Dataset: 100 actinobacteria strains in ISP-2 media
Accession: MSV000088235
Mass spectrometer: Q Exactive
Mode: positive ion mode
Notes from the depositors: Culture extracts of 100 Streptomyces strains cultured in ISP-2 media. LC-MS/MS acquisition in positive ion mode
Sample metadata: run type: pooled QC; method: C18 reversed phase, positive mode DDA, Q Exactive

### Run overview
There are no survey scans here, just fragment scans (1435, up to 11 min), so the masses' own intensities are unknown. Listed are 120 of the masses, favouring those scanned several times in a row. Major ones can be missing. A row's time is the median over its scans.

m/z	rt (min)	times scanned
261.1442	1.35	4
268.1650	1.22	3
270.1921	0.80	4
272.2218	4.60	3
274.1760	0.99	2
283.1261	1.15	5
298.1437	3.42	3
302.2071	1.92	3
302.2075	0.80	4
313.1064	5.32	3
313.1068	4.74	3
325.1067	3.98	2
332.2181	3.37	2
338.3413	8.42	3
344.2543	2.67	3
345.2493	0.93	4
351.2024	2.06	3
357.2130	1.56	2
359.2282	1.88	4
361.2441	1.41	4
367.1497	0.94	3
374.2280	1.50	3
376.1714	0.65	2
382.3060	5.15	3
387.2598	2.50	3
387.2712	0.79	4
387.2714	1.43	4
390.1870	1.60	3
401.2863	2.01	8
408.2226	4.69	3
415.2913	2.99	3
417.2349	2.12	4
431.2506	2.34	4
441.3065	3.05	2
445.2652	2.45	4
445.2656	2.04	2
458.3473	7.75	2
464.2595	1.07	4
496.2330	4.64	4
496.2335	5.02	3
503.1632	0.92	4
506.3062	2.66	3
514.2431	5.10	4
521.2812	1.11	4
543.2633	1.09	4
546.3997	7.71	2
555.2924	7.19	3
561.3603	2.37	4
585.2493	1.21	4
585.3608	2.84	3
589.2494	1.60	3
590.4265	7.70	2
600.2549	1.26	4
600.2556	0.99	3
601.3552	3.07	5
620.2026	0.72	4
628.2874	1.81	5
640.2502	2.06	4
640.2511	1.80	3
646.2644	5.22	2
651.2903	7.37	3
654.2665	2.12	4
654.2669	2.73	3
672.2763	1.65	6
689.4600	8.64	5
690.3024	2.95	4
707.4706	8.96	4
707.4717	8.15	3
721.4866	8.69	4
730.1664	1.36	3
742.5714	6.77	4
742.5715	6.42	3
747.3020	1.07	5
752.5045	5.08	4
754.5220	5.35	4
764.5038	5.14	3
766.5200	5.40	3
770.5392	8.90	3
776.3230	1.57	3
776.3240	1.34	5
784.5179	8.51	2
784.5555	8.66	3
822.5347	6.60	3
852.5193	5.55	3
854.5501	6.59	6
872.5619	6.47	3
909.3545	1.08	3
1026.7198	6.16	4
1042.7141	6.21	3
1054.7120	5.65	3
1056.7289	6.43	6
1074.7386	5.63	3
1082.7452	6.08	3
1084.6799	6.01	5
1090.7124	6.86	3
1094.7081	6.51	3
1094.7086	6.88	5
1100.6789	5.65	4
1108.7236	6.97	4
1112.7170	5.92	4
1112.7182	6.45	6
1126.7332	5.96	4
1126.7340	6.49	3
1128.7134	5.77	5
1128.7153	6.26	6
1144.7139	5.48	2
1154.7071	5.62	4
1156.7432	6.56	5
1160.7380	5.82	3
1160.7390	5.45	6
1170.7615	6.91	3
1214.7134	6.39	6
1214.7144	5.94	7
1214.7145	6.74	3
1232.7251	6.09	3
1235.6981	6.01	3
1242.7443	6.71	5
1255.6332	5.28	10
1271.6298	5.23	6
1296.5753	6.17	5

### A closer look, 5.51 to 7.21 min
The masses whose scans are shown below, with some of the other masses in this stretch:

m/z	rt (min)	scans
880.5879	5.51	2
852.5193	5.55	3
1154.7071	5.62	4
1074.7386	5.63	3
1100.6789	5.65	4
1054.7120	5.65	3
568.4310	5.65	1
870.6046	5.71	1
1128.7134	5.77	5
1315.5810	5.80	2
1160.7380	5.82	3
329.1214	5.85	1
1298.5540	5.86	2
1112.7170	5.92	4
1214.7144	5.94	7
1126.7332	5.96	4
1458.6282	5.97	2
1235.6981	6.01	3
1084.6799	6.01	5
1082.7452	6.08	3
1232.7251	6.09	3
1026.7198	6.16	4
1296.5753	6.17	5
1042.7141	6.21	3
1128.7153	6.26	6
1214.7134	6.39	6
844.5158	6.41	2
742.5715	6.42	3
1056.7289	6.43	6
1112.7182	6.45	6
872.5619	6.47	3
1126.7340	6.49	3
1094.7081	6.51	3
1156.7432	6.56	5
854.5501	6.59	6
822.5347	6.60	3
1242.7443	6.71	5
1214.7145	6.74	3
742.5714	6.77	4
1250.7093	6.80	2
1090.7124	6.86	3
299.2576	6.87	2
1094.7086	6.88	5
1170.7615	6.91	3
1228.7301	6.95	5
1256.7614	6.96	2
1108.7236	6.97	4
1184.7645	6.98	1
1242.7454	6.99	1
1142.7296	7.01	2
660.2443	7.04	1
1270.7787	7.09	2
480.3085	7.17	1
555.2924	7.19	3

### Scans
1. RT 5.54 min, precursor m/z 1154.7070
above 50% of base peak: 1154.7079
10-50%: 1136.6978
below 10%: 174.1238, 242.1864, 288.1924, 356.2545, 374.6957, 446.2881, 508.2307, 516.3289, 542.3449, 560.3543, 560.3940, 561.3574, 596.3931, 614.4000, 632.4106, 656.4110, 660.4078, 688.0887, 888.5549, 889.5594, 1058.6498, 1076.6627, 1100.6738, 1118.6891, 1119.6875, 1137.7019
Ion formula probably C63H100N3O16+.
Assigned peaks: m/z 1154.7079 C63H100N3O16+ precursor | m/z 1136.6978 C63H98N3O15+ (H2O lost) | m/z 1118.6891 C63H96N3O14+ (2 H2O lost) | m/z 1076.6627 C57H94N3O16+ (C6H6 lost) | m/z 174.1238 C7H16N3O2+

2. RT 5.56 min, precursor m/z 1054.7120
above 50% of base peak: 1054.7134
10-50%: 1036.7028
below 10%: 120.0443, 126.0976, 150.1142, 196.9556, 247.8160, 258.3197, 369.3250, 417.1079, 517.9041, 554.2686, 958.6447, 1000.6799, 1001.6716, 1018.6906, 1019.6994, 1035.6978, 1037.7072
Losses from the precursor: H2O to 1036.7028, 2 H2O to 1018.6906. No formula scored well. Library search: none.

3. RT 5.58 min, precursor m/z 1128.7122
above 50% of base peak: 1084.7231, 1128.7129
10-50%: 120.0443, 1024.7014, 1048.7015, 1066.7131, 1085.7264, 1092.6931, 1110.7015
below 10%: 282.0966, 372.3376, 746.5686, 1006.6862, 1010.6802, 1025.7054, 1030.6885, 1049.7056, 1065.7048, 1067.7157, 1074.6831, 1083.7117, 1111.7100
Ion formula probably C58H102N3O18+.
Assigned peaks: m/z 1128.7129 C58H102N3O18+ precursor | m/z 1110.7015 C58H100N3O17+ (H2O lost) | m/z 1092.6931 C58H98N3O16+ (2 H2O lost) | m/z 1084.7231 C57H102N3O16+ (CO2 lost) | m/z 1066.7131 C57H100N3O15+ (CH2O3 lost) | m/z 1048.7015 C57H98N3O14+ (CH4O4 lost) | m/z 1024.7014 C55H98N3O14+ (C3H4O4 lost) | m/z 746.5686 C43H76N3O7+ | m/z 372.3376 C24H42N3+ | m/z 120.0443 C7H6NO+

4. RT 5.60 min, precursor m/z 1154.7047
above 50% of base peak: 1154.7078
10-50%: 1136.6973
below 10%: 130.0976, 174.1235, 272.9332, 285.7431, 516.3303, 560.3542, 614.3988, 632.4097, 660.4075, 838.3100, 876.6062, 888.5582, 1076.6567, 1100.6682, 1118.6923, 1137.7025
Ion formula probably C63H100N3O16+.
Assigned peaks: m/z 1154.7078 C63H100N3O16+ precursor | m/z 1136.6973 C63H98N3O15+ (H2O lost) | m/z 516.3303 C30H46NO6+ | m/z 174.1235 C7H16N3O2+ | m/z 130.0976 C5H12N3O+

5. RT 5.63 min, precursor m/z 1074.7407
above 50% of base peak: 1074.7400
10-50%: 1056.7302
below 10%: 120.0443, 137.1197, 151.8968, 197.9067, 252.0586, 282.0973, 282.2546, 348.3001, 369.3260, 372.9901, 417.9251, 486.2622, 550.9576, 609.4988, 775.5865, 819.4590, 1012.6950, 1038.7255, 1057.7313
Ion formula probably C56H104N3O16+. This ion alone may not settle the call.
Assigned peaks: m/z 1074.7400 C56H104N3O16+ precursor | m/z 1056.7302 C56H102N3O15+ (H2O lost) | m/z 369.3260 C25H41N2+ | m/z 282.0973 C13H16NO6+ | m/z 120.0443 C7H6NO+

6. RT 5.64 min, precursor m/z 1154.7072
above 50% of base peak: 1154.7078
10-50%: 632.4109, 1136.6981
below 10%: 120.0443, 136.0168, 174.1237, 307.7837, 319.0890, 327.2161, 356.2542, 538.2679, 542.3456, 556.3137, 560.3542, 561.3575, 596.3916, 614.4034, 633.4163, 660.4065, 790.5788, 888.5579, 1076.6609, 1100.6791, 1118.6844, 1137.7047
Ion formula probably C63H100N3O16+.
Assigned peaks: m/z 1154.7078 C63H100N3O16+ precursor | m/z 1137.7047 C63H99N3O15+• | m/z 1136.6981 C63H98N3O15+ (H2O lost) | m/z 1118.6844 C63H96N3O14+ (2 H2O lost) | m/z 1100.6791 C63H94N3O13+ (3 H2O lost) | m/z 1076.6609 C57H94N3O16+ (C6H6 lost) | m/z 888.5579 C48H78N3O12+ | m/z 660.4065 C32H58N3O11+ | m/z 356.2542 C18H34N3O4+ | m/z 174.1237 C7H16N3O2+ | m/z 120.0443 C7H6NO+

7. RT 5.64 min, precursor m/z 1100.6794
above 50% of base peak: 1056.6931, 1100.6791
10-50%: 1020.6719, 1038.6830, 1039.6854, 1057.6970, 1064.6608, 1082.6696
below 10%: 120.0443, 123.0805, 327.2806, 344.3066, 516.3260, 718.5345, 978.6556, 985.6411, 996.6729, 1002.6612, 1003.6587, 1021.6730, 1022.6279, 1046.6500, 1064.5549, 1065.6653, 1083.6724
Losses from the precursor: H2O to 1082.6696, 2 H2O to 1064.6608. No formula scored well. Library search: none.

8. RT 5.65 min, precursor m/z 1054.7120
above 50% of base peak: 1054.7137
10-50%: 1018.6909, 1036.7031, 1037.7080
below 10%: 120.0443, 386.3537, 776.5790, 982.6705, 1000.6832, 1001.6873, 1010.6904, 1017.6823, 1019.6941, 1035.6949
Losses from the precursor: H2O to 1036.7031, 2 H2O to 1018.6909, 3 H2O to 1000.6832. No formula scored well. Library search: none.

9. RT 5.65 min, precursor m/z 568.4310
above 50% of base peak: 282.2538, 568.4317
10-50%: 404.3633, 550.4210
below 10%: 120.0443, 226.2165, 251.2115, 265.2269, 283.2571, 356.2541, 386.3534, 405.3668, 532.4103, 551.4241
Ion formula probably C31H58N3O6+.
Assigned peaks: m/z 568.4317 C31H58N3O6+ precursor | m/z 550.4210 C31H56N3O5+ (H2O lost) | m/z 404.3633 C25H46N3O+ (C6H12O5 lost) | m/z 386.3534 C25H44N3+ (C6H14O6 lost) | m/z 282.2538 C16H32N3O+

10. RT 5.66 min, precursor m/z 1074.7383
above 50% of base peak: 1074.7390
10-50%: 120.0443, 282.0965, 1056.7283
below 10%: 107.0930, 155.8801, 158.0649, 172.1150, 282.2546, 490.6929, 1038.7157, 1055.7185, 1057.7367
Losses from the precursor: H2O to 1056.7283, 2 H2O to 1038.7157. No formula scored well. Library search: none.

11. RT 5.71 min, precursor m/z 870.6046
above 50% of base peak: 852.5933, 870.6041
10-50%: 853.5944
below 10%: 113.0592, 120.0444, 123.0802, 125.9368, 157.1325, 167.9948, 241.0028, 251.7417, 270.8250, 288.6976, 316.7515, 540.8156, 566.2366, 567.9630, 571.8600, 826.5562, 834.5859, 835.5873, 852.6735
Losses from the precursor: H2O to 852.5933, 2 H2O to 834.5859. Low-mass fragments fit 123.0802 C8H11O+. No formula scored well. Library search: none.

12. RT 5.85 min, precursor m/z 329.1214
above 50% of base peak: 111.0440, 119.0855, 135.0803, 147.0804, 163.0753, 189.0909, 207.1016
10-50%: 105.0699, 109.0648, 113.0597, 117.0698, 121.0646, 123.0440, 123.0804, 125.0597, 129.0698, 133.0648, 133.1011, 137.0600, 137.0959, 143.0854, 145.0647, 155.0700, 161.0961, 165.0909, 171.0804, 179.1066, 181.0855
Likely formula C15H20O8 ([M+H]+, ion C15H21O8+).
Assigned peaks: m/z 207.1016 C12H15O3+ (C3H6O5 lost) | m/z 189.0909 C12H13O2+ (C3H8O6 lost) | m/z 181.0855 C10H13O3+ (C5H8O5 lost) | m/z 179.1066 C11H15O2+ (C4H6O6 lost) | m/z 171.0804 C12H11O+ | m/z 165.0909 C10H13O2+ (C5H8O6 lost) | m/z 163.0753 C10H11O2+ (C5H10O6 lost) | m/z 161.0961 C11H13O+ (C4H8O7 lost) | m/z 155.0700 C8H11O3+ (C7H10O5 lost) | m/z 147.0804 C10H11O+ (C5H10O7 lost) | m/z 145.0647 C10H9O+ (C5H12O7 lost) | m/z 143.0854 C11H11+ (C4H10O8 lost) | m/z 137.0959 C9H13O+ (C6H8O7 lost) | m/z 137.0600 C8H9O2+ (C7H12O6 lost) | m/z 135.0803 C9H11O+ (C6H10O7 lost) | m/z 133.1011 C10H13+ (C5H8O8 lost) | m/z 133.0648 C9H9O+ (C6H12O7 lost) | m/z 129.0698 C10H9+ | m/z 125.0597 C7H9O2+ | m/z 123.0804 C8H11O+ | m/z 123.0440 C7H7O2+ | m/z 121.0646 C8H9O+ | m/z 119.0855 C9H11+ | m/z 117.0698 C9H9+ | m/z 113.0597 C6H9O2+ | m/z 111.0440 C6H7O2+ | m/z 109.0648 C7H9O+ | m/z 105.0699 C8H9+

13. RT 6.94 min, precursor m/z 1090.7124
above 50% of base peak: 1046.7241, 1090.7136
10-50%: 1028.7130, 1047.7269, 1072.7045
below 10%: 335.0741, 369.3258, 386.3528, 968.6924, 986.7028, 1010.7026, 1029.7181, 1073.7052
Losses from the precursor: H2O to 1072.7045, CO2 to 1046.7241. No formula scored well. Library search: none.

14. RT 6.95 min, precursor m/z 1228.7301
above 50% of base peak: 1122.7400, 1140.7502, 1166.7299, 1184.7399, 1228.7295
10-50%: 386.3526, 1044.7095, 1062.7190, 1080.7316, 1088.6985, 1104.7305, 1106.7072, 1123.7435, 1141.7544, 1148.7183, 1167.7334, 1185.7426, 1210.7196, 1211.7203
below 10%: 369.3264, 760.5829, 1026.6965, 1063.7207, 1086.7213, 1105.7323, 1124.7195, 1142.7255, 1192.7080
Likely formula C62H105N3O21 ([M+H]+, ion C62H106N3O21+). Class: Carboxylic acids and derivatives.
Ranked candidates for C62H105N3O21 [M+H]+: 19-O-malonylniphimycin, CNC(=N)NCCCC=CCCCC(C)CC(C)C1OC(=O)C(C)C(O)C=CC(C)C(O)CC(O)C(C)C(O)CCC(C)C(O)CC2(O)OC(CC(OC(=O)CC(=O)O)CC(O)CC(O)C(C)C(O)C=CC=CC1C)CC(OC(=O)CC(=O)O)C2O 0.16 | Niphimycin D, CN=C(N)NCCCC=CCCCC(C)CC(C)C1OC(=O)C(C)C(O)C=CC(C)C(O)CC(O)C(C)C(O)CCC(C)C(O)CC2(O)OC(CC(O)CC(OC(=O)CC(=O)O)CC(O)C(C)C(O)C=CC=CC1C)CC(OC(=O)CC(=O)O)C2O 0.09 | Niphimycin E, CNC(=N)NCCCC=CCCCC(C)CC(C)C1OC(=O)C(C)C(O)C=CC(C)C(O)CC(O)C(C)C(O)CCC(C)C(OC(=O)CC(=O)O)CC2(O)OC(CC(OC(=O)CC(=O)O)CC(O)CC(O)C(C)C(O)C=CC=CC1C)CC(O)C2O 0.04 | CNC(=N)NCCCC=CCCCC(C)CC(C)C1OC(=O)C(C)C(O)C=CC(C)C(O)CC(O)C(C)C(O)CCC(C)C(O)CC2(O)OC(CC(OC(=O)CC(=O)O)CC(O)CC(O)C(C)C(O)C=CC=CC1C)CC(O)C2OC(=O)CC(=O)O 0.03 | other 0.68
Assigned peaks: m/z 1228.7295 C62H106N3O21+ precursor | m/z 1210.7196 C62H104N3O20+ (H2O lost) | m/z 1192.7080 C62H102N3O19+ (2 H2O lost) | m/z 1184.7399 C61H106N3O19+ (CO2 lost) | m/z 1166.7299 C61H104N3O18+ (CH2O3 lost) | m/z 1148.7183 C61H102N3O17+ (CH4O4 lost) | m/z 1140.7502 C60H106N3O17+ (C2O4 lost) | m/z 1124.7195 C59H102N3O17+ (C3H4O4 lost) | m/z 1122.7400 C60H104N3O16+ (C2H2O5 lost) | m/z 1106.7072 C59H100N3O16+ (C3H6O5 lost) | m/z 1104.7305 C60H102N3O15+ (C2H4O6 lost) | m/z 1088.6985 C59H98N3O15+ (C3H8O6 lost) | m/z 1080.7316 C58H102N3O15+ (C4H4O6 lost) | m/z 1062.7190 C58H100N3O14+ (C4H6O7 lost) | m/z 1044.7095 C58H98N3O13+ (C4H8O8 lost) | m/z 760.5829 C44H78N3O7+ | m/z 386.3526 C25H44N3+ | m/z 369.3264 C25H41N2+

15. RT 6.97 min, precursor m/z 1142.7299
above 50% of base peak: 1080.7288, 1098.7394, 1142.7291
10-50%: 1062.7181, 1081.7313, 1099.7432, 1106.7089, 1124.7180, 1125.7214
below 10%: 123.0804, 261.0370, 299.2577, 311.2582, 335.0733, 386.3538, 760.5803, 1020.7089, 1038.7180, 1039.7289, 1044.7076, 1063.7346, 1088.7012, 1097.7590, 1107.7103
[M+H]+ of C59H103N3O18; a weak lead is Niphimycin, CNC(=N)NCCCC=CCCCC(C)CC(C)C1OC(=O)C(C)C(O)C=CC(C)C(O)CC(O)C(C)C(O)CCC(C)C(O)CC2(O)OC(CC(OC(=O)CC(=O)O)CC(O)CC(O)C(C)C(O)C=CC=CC1C)CC(O)C2O or something close to it. Class: Macrolides and analogues.
Ranked candidates for C59H103N3O18 [M+H]+: Niphimycin, CNC(=N)NCCCC=CCCCC(C)CC(C)C1OC(=O)C(C)C(O)C=CC(C)C(O)CC(O)C(C)C(O)CCC(C)C(O)CC2(O)OC(CC(OC(=O)CC(=O)O)CC(O)CC(O)C(C)C(O)C=CC=CC1C)CC(O)C2O 0.25 | Scopafungin, CC(CCCC=CCCCN(C)C(=N)N)CC(C)C1OC(=O)C(C)C(O)C=CC(C)C(O)C(C)C(O)C(C)C(O)CCCC(O)CC2(O)OC(CC(OC(=O)CC(=O)O)CC(O)CC(O)C(C)C(O)C=CC=CC1C)CC(O)C2O 0.21 | niphimycin C, CN=C(N)NCCCC=CCCCC(C)CC(C)C1OC(=O)C(C)C(O)C=CC(C)C(O)CC(O)C(C)C(O)CCC(C)C(O)CC2(O)OC(CC(O)CC(OC(=O)CC(=O)O)CC(O)C(C)C(O)C=CC=CC1C)CC(O)C2O 0.11 | other 0.43
Assigned peaks: m/z 1142.7291 C59H104N3O18+ precursor | m/z 1124.7180 C59H102N3O17+ (H2O lost) | m/z 1106.7089 C59H100N3O16+ (2 H2O lost) | m/z 1098.7394 C58H104N3O16+ (CO2 lost) | m/z 1080.7288 C58H102N3O15+ (CH2O3 lost) | m/z 1062.7181 C58H100N3O14+ (CH4O4 lost) | m/z 1044.7076 C58H98N3O13+ | m/z 1038.7180 C56H100N3O14+ (C3H4O4 lost) | m/z 299.2577 C18H35O3+

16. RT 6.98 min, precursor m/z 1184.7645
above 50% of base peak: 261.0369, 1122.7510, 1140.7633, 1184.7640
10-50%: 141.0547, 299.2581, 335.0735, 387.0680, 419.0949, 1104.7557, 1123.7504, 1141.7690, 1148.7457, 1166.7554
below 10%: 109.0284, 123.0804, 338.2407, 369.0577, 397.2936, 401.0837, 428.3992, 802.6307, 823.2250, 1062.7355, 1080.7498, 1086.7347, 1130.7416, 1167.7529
Losses from the precursor: H2O to 1166.7554, 2 H2O to 1148.7457. Low-mass fragments fit 141.0547 C7H9O3+, 123.0804 C8H11O+, 109.0284 C6H5O2+. No formula scored well. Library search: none.

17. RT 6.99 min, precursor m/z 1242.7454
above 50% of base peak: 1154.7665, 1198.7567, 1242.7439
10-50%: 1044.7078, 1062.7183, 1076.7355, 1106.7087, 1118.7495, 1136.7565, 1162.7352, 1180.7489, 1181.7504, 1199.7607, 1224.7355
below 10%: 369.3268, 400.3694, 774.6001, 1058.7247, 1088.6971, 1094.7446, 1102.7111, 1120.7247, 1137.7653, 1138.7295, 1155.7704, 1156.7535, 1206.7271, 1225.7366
Losses from the precursor: H2O to 1224.7355, 2 H2O to 1206.7271, CO2 to 1198.7567. No formula scored well. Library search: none.

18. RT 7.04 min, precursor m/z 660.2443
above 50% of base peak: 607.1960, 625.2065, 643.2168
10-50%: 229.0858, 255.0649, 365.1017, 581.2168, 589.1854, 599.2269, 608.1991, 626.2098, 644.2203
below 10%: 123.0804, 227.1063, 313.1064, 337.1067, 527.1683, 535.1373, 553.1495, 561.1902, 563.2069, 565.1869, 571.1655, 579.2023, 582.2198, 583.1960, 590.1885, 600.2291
Composition C36H38NO11+; not identified further. This ion alone may not settle the call.
Assigned peaks: m/z 643.2168 C36H35O11+ (NH3 lost) | m/z 625.2065 C36H33O10+ (H2O + NH3 lost) | m/z 607.1960 C36H31O9+ (2 H2O + NH3 lost) | m/z 599.2269 C35H35O9+ (CH3NO2 lost) | m/z 589.1854 C36H29O8+ | m/z 583.1960 C34H31O9+ (C2H7NO2 lost) | m/z 581.2168 C35H33O8+ (CH5NO3 lost) | m/z 579.2023 C35H31O8+ | m/z 565.1869 C34H29O8+ | m/z 563.2069 C35H31O7+ | m/z 561.1902 C35H29O7+ | m/z 365.1017 C21H17O6+ | m/z 255.0649 C15H11O4+ | m/z 229.0858 C14H13O3+ | m/z 227.1063 C15H15O2+ | m/z 123.0804 C8H11O+

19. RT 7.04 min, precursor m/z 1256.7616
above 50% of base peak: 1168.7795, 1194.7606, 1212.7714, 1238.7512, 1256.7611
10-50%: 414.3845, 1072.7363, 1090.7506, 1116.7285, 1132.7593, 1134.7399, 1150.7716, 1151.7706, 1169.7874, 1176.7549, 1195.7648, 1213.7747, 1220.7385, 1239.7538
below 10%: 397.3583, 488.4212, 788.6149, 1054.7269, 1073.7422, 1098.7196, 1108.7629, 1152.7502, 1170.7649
Losses from the precursor: H2O to 1238.7512, 2 H2O to 1220.7385, CO2 to 1212.7714. No formula scored well. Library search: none.

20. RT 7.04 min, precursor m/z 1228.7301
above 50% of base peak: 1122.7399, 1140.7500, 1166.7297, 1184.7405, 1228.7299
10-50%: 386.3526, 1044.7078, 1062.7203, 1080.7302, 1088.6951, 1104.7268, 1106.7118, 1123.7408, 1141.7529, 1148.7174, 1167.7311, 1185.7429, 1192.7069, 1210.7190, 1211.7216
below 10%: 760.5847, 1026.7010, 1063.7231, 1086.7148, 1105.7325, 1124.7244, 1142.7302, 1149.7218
Likely formula C62H105N3O21 ([M+H]+, ion C62H106N3O21+).
Ranked candidates for C62H105N3O21 [M+H]+: 19-O-malonylniphimycin, CNC(=N)NCCCC=CCCCC(C)CC(C)C1OC(=O)C(C)C(O)C=CC(C)C(O)CC(O)C(C)C(O)CCC(C)C(O)CC2(O)OC(CC(OC(=O)CC(=O)O)CC(O)CC(O)C(C)C(O)C=CC=CC1C)CC(OC(=O)CC(=O)O)C2O 0.16 | Niphimycin D, CN=C(N)NCCCC=CCCCC(C)CC(C)C1OC(=O)C(C)C(O)C=CC(C)C(O)CC(O)C(C)C(O)CCC(C)C(O)CC2(O)OC(CC(O)CC(OC(=O)CC(=O)O)CC(O)C(C)C(O)C=CC=CC1C)CC(OC(=O)CC(=O)O)C2O 0.09 | Niphimycin E, CNC(=N)NCCCC=CCCCC(C)CC(C)C1OC(=O)C(C)C(O)C=CC(C)C(O)CC(O)C(C)C(O)CCC(C)C(OC(=O)CC(=O)O)CC2(O)OC(CC(OC(=O)CC(=O)O)CC(O)CC(O)C(C)C(O)C=CC=CC1C)CC(O)C2O 0.04 | CNC(=N)NCCCC=CCCCC(C)CC(C)C1OC(=O)C(C)C(O)C=CC(C)C(O)CC(O)C(C)C(O)CCC(C)C(O)CC2(O)OC(CC(OC(=O)CC(=O)O)CC(O)CC(O)C(C)C(O)C=CC=CC1C)CC(O)C2OC(=O)CC(=O)O 0.03 | other 0.68
Assigned peaks: m/z 1228.7299 C62H106N3O21+ precursor | m/z 1210.7190 C62H104N3O20+ (H2O lost) | m/z 1192.7069 C62H102N3O19+ (2 H2O lost) | m/z 1184.7405 C61H106N3O19+ (CO2 lost) | m/z 1166.7297 C61H104N3O18+ (CH2O3 lost) | m/z 1148.7174 C61H102N3O17+ (CH4O4 lost) | m/z 1142.7302 C59H104N3O18+ (C3H2O3 lost) | m/z 1140.7500 C60H106N3O17+ (C2O4 lost) | m/z 1122.7399 C60H104N3O16+ (C2H2O5 lost) | m/z 1080.7302 C58H102N3O15+ (C4H4O6 lost) | m/z 1062.7203 C58H100N3O14+ (C4H6O7 lost) | m/z 1044.7078 C58H98N3O13+ (C4H8O8 lost) | m/z 386.3526 C25H44N3+

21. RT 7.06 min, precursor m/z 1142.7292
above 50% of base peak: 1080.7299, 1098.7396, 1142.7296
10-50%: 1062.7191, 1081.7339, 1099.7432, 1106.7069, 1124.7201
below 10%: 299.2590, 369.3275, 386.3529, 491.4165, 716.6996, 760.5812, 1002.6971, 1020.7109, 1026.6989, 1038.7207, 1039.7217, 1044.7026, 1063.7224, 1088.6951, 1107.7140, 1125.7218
[M+H]+ of C59H103N3O18; a weak lead is Niphimycin, CNC(=N)NCCCC=CCCCC(C)CC(C)C1OC(=O)C(C)C(O)C=CC(C)C(O)CC(O)C(C)C(O)CCC(C)C(O)CC2(O)OC(CC(OC(=O)CC(=O)O)CC(O)CC(O)C(C)C(O)C=CC=CC1C)CC(O)C2O or something close to it.
Ranked candidates for C59H103N3O18 [M+H]+: Niphimycin, CNC(=N)NCCCC=CCCCC(C)CC(C)C1OC(=O)C(C)C(O)C=CC(C)C(O)CC(O)C(C)C(O)CCC(C)C(O)CC2(O)OC(CC(OC(=O)CC(=O)O)CC(O)CC(O)C(C)C(O)C=CC=CC1C)CC(O)C2O 0.25 | Scopafungin, CC(CCCC=CCCCN(C)C(=N)N)CC(C)C1OC(=O)C(C)C(O)C=CC(C)C(O)C(C)C(O)C(C)C(O)CCCC(O)CC2(O)OC(CC(OC(=O)CC(=O)O)CC(O)CC(O)C(C)C(O)C=CC=CC1C)CC(O)C2O 0.21 | niphimycin C, CN=C(N)NCCCC=CCCCC(C)CC(C)C1OC(=O)C(C)C(O)C=CC(C)C(O)CC(O)C(C)C(O)CCC(C)C(O)CC2(O)OC(CC(O)CC(OC(=O)CC(=O)O)CC(O)C(C)C(O)C=CC=CC1C)CC(O)C2O 0.11 | other 0.43
Assigned peaks: m/z 1142.7296 C59H104N3O18+ precursor | m/z 1124.7201 C59H102N3O17+ (H2O lost) | m/z 1106.7069 C59H100N3O16+ (2 H2O lost) | m/z 1098.7396 C58H104N3O16+ (CO2 lost) | m/z 1080.7299 C58H102N3O15+ (CH2O3 lost) | m/z 1062.7191 C58H100N3O14+ (CH4O4 lost) | m/z 1038.7207 C56H100N3O14+ (C3H4O4 lost) | m/z 386.3529 C25H44N3+ | m/z 369.3275 C25H41N2+

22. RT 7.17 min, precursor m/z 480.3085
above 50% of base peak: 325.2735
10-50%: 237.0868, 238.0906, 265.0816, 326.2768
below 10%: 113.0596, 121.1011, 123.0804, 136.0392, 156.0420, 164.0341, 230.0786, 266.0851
Composition C23H47NO7P+; not identified further. Class: Glycerophospholipids.
Assigned peaks: m/z 325.2735 C20H37O3+ (C3H10NO4P lost) | m/z 164.0341 C8H6NO3+

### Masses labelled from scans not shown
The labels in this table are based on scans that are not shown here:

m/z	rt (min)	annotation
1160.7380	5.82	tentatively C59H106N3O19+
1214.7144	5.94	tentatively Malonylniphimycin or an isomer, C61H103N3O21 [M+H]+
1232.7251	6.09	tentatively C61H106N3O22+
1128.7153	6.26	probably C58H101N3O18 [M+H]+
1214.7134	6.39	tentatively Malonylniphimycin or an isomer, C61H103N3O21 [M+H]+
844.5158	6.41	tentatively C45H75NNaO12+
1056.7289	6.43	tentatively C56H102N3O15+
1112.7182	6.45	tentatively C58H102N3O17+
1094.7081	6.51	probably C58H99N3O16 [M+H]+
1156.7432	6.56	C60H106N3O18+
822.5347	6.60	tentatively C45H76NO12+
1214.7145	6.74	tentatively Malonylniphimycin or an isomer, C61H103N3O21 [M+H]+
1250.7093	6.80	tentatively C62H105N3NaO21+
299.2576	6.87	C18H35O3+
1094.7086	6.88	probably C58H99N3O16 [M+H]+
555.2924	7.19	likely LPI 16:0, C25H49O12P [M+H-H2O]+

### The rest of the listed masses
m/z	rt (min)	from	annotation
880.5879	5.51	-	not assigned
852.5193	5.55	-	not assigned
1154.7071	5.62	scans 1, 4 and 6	tentatively C63H100N3O16+
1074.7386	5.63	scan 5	tentatively C56H104N3O16+
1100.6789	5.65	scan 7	not assigned
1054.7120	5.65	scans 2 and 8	not assigned
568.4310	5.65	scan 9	tentatively C31H58N3O6+
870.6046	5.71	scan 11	not assigned
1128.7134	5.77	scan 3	tentatively C58H102N3O18+
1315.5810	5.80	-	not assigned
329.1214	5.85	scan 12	probably C15H20O8 [M+H]+
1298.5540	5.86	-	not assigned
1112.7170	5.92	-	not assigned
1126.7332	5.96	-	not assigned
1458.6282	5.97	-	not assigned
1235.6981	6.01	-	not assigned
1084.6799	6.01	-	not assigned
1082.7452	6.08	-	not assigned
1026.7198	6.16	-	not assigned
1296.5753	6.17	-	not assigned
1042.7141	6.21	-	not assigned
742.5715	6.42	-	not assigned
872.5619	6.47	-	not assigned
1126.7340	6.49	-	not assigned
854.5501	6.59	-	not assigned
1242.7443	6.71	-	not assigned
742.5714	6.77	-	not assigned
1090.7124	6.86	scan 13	not assigned
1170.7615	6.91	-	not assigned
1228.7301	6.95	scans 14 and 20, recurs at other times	probably C62H105N3O21 [M+H]+ (perhaps background, or a peak's tail)
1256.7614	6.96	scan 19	not assigned
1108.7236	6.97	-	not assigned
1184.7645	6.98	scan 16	not assigned
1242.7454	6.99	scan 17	not assigned
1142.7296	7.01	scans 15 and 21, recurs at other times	tentatively Niphimycin or an isomer, C59H103N3O18 [M+H]+ (perhaps background, or a peak's tail)
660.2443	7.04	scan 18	probably C36H38NO11+
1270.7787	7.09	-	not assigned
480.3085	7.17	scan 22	C23H47NO7P+